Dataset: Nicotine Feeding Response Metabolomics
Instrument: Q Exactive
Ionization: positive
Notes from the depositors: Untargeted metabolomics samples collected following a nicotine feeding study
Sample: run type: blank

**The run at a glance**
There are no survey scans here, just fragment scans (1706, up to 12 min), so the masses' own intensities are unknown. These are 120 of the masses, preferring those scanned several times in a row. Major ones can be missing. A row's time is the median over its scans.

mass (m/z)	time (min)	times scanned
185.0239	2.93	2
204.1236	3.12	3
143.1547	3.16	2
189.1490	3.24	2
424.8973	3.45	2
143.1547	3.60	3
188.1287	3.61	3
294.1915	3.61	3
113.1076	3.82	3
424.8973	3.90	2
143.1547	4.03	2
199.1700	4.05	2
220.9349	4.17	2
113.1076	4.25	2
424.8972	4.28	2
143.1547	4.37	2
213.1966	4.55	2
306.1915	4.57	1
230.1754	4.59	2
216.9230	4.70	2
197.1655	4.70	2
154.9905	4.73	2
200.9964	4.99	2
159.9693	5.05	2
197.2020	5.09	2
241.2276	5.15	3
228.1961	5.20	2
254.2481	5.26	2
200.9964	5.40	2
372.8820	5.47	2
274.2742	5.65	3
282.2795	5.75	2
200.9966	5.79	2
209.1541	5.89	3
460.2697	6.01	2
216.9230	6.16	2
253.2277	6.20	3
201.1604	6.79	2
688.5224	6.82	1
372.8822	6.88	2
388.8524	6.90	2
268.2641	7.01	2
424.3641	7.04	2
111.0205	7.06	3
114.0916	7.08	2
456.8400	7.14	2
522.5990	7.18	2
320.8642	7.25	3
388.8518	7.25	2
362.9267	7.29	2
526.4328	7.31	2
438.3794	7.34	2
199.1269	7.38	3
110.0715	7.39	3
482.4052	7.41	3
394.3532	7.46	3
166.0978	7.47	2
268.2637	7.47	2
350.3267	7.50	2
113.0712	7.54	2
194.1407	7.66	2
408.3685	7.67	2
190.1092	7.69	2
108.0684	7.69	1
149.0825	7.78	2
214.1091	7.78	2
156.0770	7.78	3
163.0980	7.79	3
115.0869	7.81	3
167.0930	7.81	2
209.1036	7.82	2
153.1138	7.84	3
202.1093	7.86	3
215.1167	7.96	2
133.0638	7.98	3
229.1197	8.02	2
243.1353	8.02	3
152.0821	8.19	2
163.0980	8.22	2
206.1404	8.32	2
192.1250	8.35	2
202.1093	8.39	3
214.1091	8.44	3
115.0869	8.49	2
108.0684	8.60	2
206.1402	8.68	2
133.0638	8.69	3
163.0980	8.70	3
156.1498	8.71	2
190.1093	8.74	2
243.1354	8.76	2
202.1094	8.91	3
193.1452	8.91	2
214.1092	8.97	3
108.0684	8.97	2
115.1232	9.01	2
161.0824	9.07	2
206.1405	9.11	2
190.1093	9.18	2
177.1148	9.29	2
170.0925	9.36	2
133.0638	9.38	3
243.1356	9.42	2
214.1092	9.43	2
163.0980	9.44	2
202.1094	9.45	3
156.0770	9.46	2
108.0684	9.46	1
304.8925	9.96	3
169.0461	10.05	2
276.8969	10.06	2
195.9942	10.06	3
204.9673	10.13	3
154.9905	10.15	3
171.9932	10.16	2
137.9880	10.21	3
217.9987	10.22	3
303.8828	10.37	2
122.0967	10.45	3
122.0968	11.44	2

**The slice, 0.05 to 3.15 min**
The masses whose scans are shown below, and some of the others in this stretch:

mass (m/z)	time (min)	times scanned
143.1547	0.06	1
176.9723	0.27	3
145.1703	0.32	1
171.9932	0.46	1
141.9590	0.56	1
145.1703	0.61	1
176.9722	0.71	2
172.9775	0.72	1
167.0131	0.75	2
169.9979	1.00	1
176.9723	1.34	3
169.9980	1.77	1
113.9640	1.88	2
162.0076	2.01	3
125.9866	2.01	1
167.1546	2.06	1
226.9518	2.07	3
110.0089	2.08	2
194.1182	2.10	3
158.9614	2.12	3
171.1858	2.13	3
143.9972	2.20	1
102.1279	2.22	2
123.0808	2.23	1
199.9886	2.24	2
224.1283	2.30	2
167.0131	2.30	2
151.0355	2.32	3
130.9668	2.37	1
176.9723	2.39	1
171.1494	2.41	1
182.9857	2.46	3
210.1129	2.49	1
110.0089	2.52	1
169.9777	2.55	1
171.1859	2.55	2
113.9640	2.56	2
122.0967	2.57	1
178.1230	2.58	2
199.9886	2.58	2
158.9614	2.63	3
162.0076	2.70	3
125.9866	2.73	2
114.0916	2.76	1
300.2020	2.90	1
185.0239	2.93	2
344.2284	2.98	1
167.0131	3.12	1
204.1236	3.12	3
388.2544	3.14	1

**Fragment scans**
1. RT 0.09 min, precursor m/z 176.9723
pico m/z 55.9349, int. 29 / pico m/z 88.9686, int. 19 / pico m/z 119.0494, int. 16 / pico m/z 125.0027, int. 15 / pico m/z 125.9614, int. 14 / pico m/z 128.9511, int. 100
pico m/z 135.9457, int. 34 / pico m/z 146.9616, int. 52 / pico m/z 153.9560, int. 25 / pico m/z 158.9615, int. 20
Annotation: Reads as inorganic or metal-containing ion. (p = 0.80)

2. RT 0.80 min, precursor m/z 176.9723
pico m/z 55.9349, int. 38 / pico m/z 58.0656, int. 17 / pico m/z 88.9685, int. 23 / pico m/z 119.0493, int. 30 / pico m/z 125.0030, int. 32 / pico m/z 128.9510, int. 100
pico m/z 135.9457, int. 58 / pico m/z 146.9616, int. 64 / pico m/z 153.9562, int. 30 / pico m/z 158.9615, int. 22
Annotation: Reads as inorganic or metal-containing ion. (p = 0.80)

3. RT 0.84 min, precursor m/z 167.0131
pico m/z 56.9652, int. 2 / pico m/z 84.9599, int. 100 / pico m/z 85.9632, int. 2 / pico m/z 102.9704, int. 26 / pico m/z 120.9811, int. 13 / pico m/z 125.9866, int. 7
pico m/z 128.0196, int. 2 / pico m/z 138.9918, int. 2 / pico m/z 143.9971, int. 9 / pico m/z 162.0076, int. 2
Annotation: Reads as inorganic or metal-containing ion. (p = 0.80)

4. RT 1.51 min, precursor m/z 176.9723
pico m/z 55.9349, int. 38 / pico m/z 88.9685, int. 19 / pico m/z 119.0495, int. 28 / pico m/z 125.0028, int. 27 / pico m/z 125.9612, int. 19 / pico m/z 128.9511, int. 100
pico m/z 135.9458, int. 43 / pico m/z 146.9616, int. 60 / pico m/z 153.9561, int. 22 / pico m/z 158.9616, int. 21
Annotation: Reads as inorganic or metal-containing ion. (p = 0.80)

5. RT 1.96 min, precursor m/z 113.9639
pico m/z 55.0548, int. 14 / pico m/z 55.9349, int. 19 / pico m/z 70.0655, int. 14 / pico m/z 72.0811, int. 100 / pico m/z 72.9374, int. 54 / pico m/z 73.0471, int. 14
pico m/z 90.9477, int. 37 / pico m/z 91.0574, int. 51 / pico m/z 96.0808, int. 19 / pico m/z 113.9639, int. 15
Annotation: Likely iron adduct ion: FeC2H4NO+. A better scan would help confirm this. (p = 0.95)

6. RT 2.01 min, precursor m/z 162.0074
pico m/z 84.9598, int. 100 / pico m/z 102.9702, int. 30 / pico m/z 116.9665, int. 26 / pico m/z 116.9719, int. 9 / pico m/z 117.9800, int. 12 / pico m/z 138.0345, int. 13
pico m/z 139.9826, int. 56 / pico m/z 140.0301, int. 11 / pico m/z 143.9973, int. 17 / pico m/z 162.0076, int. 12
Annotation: Reads as inorganic or metal-containing ion. (p = 0.80)

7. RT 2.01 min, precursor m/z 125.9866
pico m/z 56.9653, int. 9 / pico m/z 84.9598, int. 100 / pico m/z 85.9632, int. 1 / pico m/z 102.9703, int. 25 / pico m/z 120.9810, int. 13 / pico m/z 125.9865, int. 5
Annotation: Likely calcium adduct ion: CaC3H4NO2+. (p = 0.65)

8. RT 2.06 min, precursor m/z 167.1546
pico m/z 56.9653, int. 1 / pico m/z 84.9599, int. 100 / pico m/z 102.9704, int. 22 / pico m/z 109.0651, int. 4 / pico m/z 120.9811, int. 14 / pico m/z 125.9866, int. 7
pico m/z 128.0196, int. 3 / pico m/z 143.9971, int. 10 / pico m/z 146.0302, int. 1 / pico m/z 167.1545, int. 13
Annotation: Best ion formula, uncertain: C8H20N2Na+. This ion alone may not settle the call. Some main peaks are unassigned, so the spectrum may be mixed.

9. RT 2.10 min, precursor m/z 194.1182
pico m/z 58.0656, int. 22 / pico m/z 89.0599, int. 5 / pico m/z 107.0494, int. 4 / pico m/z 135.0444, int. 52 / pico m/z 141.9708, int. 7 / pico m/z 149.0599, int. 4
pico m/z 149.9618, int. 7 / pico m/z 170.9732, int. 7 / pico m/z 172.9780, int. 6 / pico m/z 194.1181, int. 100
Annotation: Ion formula C11H16NO2+; adduct and structure open. A better scan would help confirm this. (p = 0.97).
Peak formulas, by exact mass: 194.1181 C11H16NO2+ precursor | 149.0599 C9H9O2+ loss of C2H7N | 135.0444 C8H7O2+ loss of C3H9N | 107.0494 C7H7O+ loss of C4H9NO | 58.0656 C3H8N+
Structure candidates, most likely first: 4-[2-(methylamino)propyl]benzoic acid, CNC(C)Cc1ccc(C(=O)O)cc1 as [M+H]+ (5%) | 3,4-Methylenedioxy-N-methylamphetamine (MDMA), CNC(C)Cc1ccc2c(c1)OCO2 as [M+H]+ (5%) | (4-carboxyphenyl)methyl-trimethylazanium, C[N+](C)(C)Cc1ccc(C(=O)O)cc1 as [M]+ (5%) | other (85%)

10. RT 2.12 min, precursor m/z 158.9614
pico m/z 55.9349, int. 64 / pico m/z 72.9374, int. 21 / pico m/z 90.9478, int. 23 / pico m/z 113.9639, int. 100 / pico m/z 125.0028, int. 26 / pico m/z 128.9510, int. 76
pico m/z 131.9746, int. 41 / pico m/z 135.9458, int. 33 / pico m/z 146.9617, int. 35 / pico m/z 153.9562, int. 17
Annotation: Reads as salt cluster ion. (p = 0.80)

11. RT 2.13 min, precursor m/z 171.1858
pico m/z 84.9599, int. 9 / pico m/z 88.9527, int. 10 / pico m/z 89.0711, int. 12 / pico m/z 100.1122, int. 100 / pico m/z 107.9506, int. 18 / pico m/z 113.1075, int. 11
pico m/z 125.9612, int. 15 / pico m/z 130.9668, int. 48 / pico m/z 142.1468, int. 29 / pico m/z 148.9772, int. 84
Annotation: C10H23N2+; most likely C10H22N2 as [M+H]+. No structure assigned. Some main peaks are unassigned, so the spectrum may be mixed.

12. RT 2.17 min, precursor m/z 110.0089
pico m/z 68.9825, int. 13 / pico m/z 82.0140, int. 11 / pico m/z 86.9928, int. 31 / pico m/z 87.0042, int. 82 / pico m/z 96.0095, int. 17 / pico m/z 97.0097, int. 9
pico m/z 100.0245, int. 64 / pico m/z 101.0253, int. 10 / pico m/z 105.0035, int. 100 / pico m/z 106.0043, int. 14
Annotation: Likely magnesium adduct ion: MgC3H4NO2+. (p = 0.94)

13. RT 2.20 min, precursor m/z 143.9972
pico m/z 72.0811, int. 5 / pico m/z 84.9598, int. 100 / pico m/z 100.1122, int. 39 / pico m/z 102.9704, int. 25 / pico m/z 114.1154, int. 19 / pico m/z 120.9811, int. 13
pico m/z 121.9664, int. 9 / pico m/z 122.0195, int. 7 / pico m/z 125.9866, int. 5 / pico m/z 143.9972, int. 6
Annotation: Reads as inorganic or metal-containing ion. A better scan would help confirm this. (p = 0.78)

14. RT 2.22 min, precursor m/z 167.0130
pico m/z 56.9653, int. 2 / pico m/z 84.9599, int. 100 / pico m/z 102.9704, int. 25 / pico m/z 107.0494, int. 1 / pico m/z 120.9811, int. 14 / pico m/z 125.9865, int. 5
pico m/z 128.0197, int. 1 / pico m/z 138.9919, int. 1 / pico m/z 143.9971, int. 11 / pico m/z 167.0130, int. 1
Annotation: Reads as inorganic or metal-containing ion. (p = 0.80)

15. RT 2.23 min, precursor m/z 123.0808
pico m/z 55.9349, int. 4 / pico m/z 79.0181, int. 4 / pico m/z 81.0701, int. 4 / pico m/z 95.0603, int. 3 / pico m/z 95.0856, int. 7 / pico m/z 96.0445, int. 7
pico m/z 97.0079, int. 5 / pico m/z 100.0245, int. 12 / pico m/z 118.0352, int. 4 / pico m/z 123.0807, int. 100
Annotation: C8H11O+; most likely C8H10O as [M+H]+. No structure assigned.

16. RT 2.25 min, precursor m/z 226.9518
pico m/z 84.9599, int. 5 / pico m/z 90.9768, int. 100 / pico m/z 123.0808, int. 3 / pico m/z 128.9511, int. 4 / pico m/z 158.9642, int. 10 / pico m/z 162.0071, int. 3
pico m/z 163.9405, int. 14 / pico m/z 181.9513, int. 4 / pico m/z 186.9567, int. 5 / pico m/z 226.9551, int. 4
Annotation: Reads as salt cluster ion. (p = 0.80)

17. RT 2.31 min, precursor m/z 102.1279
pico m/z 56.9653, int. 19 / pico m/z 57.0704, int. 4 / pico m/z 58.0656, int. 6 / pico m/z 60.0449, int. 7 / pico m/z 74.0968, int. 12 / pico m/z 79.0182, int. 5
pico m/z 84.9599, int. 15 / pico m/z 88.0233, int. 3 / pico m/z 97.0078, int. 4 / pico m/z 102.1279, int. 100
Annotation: C6H16N+; most likely C6H15N as [M+H]+. No structure assigned.

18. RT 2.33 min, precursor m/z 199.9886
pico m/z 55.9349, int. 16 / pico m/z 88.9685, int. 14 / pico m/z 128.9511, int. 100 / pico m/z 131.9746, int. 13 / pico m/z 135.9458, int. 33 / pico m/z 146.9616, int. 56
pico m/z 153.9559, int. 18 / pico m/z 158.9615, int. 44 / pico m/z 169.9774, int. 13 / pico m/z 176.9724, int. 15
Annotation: Reads as inorganic or metal-containing ion. (p = 0.80)

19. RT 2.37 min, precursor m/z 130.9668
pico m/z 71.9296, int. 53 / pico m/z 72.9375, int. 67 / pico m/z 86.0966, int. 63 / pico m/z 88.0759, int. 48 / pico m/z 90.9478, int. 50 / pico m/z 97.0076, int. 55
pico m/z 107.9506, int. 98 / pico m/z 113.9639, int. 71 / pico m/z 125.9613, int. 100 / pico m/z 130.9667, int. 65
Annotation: Likely iron adduct ion: FeC2H5NO2+. (p = 0.97)

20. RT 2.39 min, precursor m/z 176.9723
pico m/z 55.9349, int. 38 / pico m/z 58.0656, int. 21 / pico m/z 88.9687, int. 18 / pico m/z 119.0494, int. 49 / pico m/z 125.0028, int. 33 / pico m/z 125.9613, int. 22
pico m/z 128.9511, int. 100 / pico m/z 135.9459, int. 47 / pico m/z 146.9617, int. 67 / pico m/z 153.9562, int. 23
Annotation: Reads as inorganic or metal-containing ion. (p = 0.80)

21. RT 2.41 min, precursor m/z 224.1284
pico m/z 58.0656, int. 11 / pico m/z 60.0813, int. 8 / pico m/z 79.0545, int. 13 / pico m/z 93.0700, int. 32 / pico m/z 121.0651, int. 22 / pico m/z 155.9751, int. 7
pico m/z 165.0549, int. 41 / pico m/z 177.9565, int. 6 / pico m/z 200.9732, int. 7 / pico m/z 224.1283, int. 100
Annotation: Ion formula C12H18NO3+; adduct and structure open. A better scan would help confirm this. (p = 0.98).
Peak formulas, by exact mass: 224.1283 C12H18NO3+ precursor | 165.0549 C9H9O3+ loss of C3H9N | 121.0651 C8H9O+ | 93.0700 C7H9+ | 79.0545 C6H7+ | 60.0813 C3H10N+ | 58.0656 C3H8N+

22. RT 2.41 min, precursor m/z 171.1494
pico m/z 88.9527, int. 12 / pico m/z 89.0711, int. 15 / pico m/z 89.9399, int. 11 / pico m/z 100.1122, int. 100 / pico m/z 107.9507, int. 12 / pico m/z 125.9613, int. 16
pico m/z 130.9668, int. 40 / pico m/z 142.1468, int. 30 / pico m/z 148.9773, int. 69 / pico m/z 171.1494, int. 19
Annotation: C9H19N2O+; most likely C9H18N2O as [M+H]+. No structure assigned. (p = 0.81).
Peak formulas, by exact mass: 171.1494 C9H19N2O+ precursor | 100.1122 C6H14N+ loss of C3H5NO | 89.0711 C3H9N2O+ loss of C6H10

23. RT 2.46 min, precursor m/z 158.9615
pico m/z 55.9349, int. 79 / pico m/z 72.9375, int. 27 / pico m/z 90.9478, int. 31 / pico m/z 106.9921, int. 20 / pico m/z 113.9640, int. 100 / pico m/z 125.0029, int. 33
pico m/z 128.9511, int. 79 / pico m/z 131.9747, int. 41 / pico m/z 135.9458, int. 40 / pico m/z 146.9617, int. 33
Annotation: Reads as salt cluster ion. (p = 0.80)

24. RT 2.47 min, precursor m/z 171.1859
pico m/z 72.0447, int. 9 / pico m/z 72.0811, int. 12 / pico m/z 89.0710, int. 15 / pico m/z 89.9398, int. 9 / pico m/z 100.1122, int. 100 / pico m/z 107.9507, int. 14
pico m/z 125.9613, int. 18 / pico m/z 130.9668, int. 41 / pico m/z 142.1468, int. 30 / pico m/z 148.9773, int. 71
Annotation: C10H23N2+; most likely C10H22N2 as [M+H]+. No structure assigned. Some main peaks are unassigned, so the spectrum may be mixed.

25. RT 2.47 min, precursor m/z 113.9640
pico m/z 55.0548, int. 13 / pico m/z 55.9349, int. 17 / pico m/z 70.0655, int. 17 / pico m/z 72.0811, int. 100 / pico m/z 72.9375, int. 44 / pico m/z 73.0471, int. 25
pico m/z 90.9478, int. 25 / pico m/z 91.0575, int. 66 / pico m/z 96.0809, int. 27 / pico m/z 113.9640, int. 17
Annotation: Likely iron adduct ion: FeC2H4NO+. A better scan would help confirm this. (p = 0.95)

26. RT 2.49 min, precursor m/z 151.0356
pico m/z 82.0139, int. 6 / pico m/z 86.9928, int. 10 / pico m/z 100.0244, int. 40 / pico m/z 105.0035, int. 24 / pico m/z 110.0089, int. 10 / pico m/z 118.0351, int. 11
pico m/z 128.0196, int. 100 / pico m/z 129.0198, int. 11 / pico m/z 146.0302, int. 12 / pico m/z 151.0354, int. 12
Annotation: Likely magnesium adduct ion: MgC5H7N2O2+. (p = 0.79)

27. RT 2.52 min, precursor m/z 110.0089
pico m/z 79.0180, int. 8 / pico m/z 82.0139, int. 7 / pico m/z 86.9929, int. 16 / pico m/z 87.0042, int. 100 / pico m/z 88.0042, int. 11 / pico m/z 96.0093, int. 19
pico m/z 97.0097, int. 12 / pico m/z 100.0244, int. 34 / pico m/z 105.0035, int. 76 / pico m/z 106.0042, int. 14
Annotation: Likely magnesium adduct ion: MgC3H4NO2+. (p = 0.94)

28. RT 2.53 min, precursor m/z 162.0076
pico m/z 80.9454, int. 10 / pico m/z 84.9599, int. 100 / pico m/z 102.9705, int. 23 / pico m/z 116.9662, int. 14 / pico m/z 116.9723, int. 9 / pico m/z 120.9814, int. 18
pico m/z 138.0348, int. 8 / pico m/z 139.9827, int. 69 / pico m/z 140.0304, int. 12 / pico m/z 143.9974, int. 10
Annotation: Reads as inorganic or metal-containing ion. (p = 0.80)

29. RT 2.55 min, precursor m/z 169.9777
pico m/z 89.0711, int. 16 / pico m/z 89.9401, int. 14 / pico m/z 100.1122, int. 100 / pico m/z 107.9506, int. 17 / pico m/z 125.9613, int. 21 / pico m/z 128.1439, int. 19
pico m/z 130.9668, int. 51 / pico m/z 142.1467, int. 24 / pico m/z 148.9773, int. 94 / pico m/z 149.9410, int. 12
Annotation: Likely iron adduct ion: FeC4H6N2O2+. (p = 0.97)

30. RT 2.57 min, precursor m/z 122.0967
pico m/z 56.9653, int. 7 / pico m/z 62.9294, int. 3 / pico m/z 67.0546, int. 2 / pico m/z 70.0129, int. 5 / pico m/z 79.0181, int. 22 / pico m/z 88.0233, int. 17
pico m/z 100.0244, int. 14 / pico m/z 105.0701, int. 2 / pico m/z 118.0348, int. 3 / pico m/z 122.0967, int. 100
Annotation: Best ion formula, uncertain: C8H12N+. This spectrum alone may not be enough to confirm it.

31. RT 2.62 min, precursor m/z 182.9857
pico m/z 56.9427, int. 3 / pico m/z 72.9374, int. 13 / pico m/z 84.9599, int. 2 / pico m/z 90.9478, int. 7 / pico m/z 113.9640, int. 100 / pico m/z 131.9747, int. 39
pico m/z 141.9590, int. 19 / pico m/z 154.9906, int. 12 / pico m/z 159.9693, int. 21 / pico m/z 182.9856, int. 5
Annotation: Reads as inorganic or metal-containing ion. (p = 0.80)

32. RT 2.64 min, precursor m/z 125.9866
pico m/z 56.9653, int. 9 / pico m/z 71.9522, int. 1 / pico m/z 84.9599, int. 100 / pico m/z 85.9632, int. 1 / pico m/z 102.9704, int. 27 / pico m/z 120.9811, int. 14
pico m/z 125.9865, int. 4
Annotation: Likely calcium adduct ion: CaC3H4NO2+. (p = 0.65)

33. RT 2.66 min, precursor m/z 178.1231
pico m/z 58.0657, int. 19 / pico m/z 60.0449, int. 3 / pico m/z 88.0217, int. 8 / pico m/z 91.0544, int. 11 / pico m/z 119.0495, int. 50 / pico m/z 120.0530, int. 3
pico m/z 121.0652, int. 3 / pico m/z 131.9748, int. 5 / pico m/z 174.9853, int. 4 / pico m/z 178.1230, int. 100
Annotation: C11H16NO+; most likely C11H15NO as [M+H]+. No structure assigned. A better scan would help confirm this. (p = 0.77).
Peak formulas, by exact mass: 178.1230 C11H16NO+ precursor | 121.0652 C8H9O+ loss of C3H7N | 119.0495 C8H7O+ loss of C3H9N | 91.0544 C7H7+ loss of C4H9NO | 60.0449 C2H6NO+ | 58.0657 C3H8N+

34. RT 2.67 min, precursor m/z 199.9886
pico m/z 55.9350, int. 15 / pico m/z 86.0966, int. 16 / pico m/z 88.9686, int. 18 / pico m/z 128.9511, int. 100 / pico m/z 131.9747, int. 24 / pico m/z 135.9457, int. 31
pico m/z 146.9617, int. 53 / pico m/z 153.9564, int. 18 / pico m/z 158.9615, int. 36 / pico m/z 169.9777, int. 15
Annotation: Reads as inorganic or metal-containing ion. (p = 0.80)

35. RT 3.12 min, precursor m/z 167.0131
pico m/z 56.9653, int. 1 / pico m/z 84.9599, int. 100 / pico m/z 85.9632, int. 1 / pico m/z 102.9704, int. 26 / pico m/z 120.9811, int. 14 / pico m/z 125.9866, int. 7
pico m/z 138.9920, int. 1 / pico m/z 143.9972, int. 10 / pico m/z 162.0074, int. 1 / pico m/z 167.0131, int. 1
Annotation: Reads as inorganic or metal-containing ion. (p = 0.80)

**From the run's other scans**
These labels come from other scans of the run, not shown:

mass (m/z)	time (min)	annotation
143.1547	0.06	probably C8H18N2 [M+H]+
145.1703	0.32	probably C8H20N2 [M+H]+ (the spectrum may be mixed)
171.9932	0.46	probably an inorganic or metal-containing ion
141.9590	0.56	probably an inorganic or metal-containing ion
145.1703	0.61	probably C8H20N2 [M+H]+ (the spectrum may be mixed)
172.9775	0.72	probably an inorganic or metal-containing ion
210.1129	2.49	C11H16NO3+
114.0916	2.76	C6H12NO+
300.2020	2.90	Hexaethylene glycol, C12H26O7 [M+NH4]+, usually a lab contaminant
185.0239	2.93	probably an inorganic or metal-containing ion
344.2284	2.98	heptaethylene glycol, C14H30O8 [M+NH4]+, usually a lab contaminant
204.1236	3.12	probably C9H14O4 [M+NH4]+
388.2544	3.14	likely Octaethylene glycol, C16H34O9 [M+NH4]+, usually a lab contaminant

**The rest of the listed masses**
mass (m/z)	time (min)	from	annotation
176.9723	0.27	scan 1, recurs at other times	probably an inorganic or metal-containing ion (perhaps background, or a peak's tail)
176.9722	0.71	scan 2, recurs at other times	probably an inorganic or metal-containing ion (perhaps background, or a peak's tail)
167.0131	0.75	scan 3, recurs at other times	probably an inorganic or metal-containing ion (perhaps background, or a peak's tail)
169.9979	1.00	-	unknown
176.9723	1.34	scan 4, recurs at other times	probably an inorganic or metal-containing ion (perhaps background, or a peak's tail)
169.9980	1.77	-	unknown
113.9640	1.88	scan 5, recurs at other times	probably an iron adduct ion (perhaps background, or a peak's tail)
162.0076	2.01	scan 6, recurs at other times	probably an inorganic or metal-containing ion (perhaps background, or a peak's tail)
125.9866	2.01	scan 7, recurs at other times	probably a calcium adduct ion (perhaps background, or a peak's tail)
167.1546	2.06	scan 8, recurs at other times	tentatively C8H20N2Na+ (the spectrum may be mixed) (perhaps background, or a peak's tail)
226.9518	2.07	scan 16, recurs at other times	probably a salt cluster ion (perhaps background, or a peak's tail)
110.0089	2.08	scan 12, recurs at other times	probably a magnesium adduct ion (perhaps background, or a peak's tail)
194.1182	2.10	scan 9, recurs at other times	probably C11H16NO2+ (perhaps background, or a peak's tail)
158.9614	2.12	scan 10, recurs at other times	probably a salt cluster ion (perhaps background, or a peak's tail)
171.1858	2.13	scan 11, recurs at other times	probably C10H22N2 [M+H]+ (the spectrum may be mixed) (perhaps background, or a peak's tail)
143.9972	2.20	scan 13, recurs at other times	probably an inorganic or metal-containing ion (perhaps background, or a peak's tail)
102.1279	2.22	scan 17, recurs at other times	probably C6H15N [M+H]+ (perhaps background, or a peak's tail)
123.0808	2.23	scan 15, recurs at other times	probably C8H10O [M+H]+ (perhaps background, or a peak's tail)
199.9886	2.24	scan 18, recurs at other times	probably an inorganic or metal-containing ion (perhaps background, or a peak's tail)
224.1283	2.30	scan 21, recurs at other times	probably C12H18NO3+ (perhaps background, or a peak's tail)
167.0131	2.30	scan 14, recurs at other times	probably an inorganic or metal-containing ion (perhaps background, or a peak's tail)
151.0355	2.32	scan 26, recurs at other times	probably a magnesium adduct ion (perhaps background, or a peak's tail)
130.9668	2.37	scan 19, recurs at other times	probably an iron adduct ion (perhaps background, or a peak's tail)
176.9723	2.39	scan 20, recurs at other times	probably an inorganic or metal-containing ion (perhaps background, or a peak's tail)
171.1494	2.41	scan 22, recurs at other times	probably C9H18N2O [M+H]+ (perhaps background, or a peak's tail)
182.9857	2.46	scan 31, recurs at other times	probably an inorganic or metal-containing ion (perhaps background, or a peak's tail)
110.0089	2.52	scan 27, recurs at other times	probably a magnesium adduct ion (perhaps background, or a peak's tail)
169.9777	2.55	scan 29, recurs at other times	probably an iron adduct ion (perhaps background, or a peak's tail)
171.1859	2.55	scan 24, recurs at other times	probably C10H22N2 [M+H]+ (the spectrum may be mixed) (perhaps background, or a peak's tail)
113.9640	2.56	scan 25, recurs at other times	probably an iron adduct ion (perhaps background, or a peak's tail)
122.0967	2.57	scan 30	tentatively C8H12N+
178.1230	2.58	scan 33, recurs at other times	probably C11H15NO [M+H]+ (perhaps background, or a peak's tail)
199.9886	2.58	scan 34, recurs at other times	probably an inorganic or metal-containing ion (perhaps background, or a peak's tail)
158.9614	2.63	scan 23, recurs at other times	probably a salt cluster ion (perhaps background, or a peak's tail)
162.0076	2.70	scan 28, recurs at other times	probably an inorganic or metal-containing ion (perhaps background, or a peak's tail)
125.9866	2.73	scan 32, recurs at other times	probably a calcium adduct ion (perhaps background, or a peak's tail)
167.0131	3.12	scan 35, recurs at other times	probably an inorganic or metal-containing ion (perhaps background, or a peak's tail)